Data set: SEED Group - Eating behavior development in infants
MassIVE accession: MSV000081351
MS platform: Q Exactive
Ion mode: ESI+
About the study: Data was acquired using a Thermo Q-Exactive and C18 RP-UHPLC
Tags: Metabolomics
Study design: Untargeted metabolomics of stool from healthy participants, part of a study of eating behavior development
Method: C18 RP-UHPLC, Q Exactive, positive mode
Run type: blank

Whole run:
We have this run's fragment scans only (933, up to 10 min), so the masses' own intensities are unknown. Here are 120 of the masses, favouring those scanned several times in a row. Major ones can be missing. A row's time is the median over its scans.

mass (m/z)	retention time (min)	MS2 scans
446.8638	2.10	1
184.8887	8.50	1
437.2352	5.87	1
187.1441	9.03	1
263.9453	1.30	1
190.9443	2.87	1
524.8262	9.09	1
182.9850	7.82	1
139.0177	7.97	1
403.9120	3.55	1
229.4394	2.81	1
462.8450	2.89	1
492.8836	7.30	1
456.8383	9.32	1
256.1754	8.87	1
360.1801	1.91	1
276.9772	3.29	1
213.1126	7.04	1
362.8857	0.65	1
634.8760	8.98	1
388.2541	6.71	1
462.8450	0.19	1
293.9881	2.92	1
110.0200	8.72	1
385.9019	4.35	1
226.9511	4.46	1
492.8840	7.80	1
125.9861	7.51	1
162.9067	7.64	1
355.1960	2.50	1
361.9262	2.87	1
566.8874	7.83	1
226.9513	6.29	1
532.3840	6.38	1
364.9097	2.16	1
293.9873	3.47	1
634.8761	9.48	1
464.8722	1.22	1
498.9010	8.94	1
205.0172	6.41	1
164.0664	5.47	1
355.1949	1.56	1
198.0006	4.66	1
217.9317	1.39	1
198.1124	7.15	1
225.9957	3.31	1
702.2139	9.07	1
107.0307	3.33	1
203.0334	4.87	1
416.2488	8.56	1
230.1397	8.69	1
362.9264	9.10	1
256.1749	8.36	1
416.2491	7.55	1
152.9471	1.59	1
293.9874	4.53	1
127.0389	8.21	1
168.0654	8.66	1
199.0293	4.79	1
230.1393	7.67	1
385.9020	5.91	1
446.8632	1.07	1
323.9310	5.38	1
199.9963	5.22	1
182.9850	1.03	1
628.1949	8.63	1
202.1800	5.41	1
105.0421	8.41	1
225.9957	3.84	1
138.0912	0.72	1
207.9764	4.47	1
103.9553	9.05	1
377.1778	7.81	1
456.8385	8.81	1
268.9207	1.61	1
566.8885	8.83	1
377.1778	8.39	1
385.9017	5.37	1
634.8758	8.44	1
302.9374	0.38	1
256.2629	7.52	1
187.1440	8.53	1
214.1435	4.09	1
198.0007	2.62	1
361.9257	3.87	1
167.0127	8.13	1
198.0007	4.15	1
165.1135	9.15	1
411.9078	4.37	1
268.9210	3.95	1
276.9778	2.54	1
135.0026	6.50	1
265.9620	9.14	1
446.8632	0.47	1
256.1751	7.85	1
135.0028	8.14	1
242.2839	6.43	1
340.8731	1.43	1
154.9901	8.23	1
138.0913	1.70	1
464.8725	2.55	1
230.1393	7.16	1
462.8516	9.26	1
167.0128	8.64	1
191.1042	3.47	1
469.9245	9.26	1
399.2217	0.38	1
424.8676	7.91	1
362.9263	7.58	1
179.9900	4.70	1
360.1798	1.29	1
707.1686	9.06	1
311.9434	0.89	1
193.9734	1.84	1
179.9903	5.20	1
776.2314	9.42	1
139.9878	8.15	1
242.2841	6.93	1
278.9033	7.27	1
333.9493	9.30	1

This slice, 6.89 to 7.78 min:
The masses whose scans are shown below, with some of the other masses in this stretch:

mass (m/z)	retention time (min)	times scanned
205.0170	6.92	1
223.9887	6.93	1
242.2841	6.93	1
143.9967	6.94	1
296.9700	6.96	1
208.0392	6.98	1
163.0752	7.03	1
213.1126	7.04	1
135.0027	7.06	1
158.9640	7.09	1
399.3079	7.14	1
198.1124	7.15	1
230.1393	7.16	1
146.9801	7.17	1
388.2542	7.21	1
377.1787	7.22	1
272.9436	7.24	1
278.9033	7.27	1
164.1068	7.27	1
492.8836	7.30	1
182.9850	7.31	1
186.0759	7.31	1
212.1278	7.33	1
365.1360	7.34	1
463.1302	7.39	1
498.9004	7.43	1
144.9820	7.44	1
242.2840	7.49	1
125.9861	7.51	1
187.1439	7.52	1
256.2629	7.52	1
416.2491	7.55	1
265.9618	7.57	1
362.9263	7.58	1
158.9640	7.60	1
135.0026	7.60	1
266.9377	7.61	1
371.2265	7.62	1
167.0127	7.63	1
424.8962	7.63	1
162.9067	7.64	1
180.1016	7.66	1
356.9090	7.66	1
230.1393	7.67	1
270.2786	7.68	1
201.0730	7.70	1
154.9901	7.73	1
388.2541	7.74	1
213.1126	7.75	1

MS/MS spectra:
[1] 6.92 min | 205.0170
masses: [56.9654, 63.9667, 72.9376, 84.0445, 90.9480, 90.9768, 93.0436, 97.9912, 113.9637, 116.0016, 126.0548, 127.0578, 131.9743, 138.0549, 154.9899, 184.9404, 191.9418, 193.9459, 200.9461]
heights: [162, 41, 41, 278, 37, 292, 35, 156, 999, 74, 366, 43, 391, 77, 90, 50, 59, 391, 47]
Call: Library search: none. No confident formula.

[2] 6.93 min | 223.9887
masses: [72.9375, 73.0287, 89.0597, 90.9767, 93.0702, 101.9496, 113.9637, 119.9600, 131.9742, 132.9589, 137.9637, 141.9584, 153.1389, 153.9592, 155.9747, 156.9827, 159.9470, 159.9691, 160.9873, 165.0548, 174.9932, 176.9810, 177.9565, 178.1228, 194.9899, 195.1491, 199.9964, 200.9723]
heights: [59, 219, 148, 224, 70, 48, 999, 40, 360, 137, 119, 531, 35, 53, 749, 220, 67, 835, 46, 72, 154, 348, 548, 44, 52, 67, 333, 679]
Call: Likely inorganic or metal-containing ion.

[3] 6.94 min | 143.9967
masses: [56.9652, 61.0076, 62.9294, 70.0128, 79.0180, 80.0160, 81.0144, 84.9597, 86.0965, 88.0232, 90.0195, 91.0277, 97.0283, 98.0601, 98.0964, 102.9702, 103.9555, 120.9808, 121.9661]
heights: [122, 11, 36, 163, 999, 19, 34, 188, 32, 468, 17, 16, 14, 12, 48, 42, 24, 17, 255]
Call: Likely inorganic or metal-containing ion. A better scan would help confirm this.

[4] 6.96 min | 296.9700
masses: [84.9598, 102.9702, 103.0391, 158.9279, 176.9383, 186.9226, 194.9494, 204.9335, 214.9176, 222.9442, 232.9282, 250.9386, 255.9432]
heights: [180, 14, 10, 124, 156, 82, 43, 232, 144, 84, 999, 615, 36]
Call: Likely inorganic or metal-containing ion.

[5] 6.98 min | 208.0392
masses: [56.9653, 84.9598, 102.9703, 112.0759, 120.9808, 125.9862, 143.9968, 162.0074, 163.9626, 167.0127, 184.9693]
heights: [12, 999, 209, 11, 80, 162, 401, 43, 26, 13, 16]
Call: Reads as calcium adduct ion (CaC7H10N3O2+).

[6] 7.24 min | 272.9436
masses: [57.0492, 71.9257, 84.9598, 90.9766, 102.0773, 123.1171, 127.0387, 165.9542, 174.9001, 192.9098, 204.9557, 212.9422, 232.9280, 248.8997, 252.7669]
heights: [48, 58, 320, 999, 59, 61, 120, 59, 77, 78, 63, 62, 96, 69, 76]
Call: Likely inorganic or metal-containing ion.

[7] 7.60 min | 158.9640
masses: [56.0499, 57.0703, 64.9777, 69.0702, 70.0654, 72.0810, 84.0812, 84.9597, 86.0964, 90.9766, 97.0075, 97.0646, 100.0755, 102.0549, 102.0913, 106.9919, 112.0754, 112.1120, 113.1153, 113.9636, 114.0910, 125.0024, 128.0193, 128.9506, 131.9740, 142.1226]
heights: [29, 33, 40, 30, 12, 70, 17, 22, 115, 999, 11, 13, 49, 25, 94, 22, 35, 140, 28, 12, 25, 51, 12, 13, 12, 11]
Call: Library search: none. No confident formula.

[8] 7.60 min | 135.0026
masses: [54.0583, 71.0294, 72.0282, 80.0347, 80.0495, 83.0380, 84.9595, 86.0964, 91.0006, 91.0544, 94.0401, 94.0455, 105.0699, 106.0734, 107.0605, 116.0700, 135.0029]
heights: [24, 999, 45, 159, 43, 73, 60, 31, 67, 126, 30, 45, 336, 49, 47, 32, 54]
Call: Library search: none. No confident formula.

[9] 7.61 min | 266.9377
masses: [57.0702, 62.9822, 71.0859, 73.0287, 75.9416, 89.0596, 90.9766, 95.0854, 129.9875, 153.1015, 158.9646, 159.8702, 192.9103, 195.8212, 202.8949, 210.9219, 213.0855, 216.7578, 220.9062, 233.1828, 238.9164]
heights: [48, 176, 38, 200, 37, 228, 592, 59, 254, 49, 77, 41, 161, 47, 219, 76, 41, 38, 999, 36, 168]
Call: Likely inorganic or metal-containing ion.

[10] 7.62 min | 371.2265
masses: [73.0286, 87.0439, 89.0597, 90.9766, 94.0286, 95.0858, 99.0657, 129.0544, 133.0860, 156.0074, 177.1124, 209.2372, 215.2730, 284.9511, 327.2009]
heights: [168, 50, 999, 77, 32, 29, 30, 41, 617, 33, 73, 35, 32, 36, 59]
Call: Likely Octaethylene glycol, OCCOCCOCCOCCOCCOCCOCCOCCO (C16H34O9, [M+H]+). Class: Organooxygen compounds.
Chance of each structure for C16H34O9 [M+H]+:
- Octaethylene glycol, OCCOCCOCCOCCOCCOCCOCCOCCO (0.89)
- not listed (0.11)
Peak formulas, by exact mass:
- 73.0286 C3H5O2+
- 87.0439 C4H7O2+
- 89.0597 C4H9O2+ from *CCOCCO
- 129.0544 C6H9O3+
- 133.0860 C6H13O3+ from *CCOCCOCCO
- 177.1124 C8H17O4+ from *CCOCCOCCOCCO
- 327.2009 C14H31O8+ (C2H4O lost)

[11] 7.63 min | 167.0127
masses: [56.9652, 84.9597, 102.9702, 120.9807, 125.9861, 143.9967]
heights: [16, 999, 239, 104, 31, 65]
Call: Likely inorganic or metal-containing ion.

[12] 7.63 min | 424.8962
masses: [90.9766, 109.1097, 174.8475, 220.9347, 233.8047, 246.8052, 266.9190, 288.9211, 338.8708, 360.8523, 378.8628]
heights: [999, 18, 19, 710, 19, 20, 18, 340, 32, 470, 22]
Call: Likely inorganic or metal-containing ion.

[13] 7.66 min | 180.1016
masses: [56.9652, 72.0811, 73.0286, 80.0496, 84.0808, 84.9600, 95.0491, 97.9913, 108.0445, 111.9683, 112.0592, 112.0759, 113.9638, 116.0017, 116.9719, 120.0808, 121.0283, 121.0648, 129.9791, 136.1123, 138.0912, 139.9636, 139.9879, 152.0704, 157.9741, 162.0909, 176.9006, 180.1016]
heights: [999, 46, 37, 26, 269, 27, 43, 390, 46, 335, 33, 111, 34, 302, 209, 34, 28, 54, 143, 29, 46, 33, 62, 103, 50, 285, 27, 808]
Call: C10H14NO2+; most likely C10H13NO2 as [M+H]+. No structure assigned. Some main peaks are unassigned, so the spectrum may be mixed.

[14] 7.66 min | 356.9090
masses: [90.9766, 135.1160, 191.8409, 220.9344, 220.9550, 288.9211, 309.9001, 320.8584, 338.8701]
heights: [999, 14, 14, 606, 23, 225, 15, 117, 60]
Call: Likely inorganic or metal-containing ion.

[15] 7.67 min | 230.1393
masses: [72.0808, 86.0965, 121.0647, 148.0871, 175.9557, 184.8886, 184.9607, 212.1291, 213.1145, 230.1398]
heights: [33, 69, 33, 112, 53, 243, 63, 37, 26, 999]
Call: Tentative composition C11H20NO4+. A better scan would help confirm this.

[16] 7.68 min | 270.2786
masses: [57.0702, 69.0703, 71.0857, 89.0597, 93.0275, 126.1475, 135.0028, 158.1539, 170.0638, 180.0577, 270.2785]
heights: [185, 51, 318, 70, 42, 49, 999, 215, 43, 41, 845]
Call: C17H36NO+; most likely C17H35NO as [M+H]+. No structure assigned.

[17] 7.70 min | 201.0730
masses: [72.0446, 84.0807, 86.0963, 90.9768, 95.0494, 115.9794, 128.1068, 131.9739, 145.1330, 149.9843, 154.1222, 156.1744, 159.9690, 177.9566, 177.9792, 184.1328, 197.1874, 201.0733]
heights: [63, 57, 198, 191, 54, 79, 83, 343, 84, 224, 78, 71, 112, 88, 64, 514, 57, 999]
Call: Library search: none. No confident formula. Small ions: 72.0446 C3H6NO+.

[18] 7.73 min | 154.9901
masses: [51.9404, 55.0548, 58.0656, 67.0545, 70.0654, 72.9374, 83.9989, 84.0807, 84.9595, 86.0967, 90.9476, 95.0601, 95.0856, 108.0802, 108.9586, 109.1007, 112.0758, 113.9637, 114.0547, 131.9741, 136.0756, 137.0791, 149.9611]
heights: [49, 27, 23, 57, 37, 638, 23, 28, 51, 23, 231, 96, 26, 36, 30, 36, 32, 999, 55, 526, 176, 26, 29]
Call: Likely inorganic or metal-containing ion.

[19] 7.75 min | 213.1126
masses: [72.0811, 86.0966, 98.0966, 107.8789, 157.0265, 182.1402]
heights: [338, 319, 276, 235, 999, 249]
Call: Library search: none. No confident formula. Small ions: 72.0811 C4H10N+.

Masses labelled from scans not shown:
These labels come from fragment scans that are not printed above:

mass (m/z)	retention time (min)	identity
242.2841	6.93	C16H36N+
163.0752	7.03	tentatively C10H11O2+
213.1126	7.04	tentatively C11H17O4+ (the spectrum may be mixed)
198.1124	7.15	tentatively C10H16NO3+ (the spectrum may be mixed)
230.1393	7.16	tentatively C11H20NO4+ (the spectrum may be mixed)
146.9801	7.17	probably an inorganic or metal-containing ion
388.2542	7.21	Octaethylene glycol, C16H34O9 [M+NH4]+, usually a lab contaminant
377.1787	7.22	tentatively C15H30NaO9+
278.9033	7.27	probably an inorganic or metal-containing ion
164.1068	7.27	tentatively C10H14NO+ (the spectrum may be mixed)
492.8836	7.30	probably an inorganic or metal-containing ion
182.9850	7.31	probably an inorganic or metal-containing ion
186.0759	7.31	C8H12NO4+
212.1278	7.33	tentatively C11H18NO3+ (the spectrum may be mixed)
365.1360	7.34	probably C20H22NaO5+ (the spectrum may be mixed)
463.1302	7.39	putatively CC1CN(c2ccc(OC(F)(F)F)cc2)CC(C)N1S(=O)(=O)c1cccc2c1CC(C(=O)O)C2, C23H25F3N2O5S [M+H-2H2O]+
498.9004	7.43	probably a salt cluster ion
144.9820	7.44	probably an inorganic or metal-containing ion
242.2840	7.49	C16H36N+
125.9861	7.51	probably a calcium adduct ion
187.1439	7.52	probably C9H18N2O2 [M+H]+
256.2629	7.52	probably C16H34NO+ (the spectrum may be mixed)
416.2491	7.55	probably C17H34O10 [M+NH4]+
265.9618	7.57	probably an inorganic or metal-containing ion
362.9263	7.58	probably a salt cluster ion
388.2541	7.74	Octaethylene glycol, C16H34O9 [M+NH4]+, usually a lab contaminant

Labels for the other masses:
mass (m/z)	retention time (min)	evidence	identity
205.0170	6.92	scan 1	unknown
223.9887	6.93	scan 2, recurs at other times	probably an inorganic or metal-containing ion (perhaps background, or a peak's tail)
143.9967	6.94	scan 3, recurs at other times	probably an inorganic or metal-containing ion (perhaps background, or a peak's tail)
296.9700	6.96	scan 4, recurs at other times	probably an inorganic or metal-containing ion (perhaps background, or a peak's tail)
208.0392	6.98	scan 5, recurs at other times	probably a calcium adduct ion (perhaps background, or a peak's tail)
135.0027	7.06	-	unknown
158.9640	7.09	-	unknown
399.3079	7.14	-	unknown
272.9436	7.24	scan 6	probably an inorganic or metal-containing ion
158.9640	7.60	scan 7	unknown
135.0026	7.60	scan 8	unknown
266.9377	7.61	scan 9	probably an inorganic or metal-containing ion
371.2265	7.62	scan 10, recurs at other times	likely Octaethylene glycol, C16H34O9 [M+H]+, usually a lab contaminant (perhaps background, or a peak's tail)
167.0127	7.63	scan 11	probably an inorganic or metal-containing ion
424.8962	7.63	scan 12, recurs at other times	probably an inorganic or metal-containing ion (perhaps background, or a peak's tail)
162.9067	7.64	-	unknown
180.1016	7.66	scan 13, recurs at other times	probably C10H13NO2 [M+H]+ (the spectrum may be mixed) (perhaps background, or a peak's tail)
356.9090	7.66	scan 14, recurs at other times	probably an inorganic or metal-containing ion (perhaps background, or a peak's tail)
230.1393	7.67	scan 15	tentatively C11H20NO4+
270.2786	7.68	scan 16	probably C17H35NO [M+H]+
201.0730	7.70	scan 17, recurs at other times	unknown (perhaps background, or a peak's tail)
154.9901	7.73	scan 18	probably an inorganic or metal-containing ion
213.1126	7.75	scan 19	unknown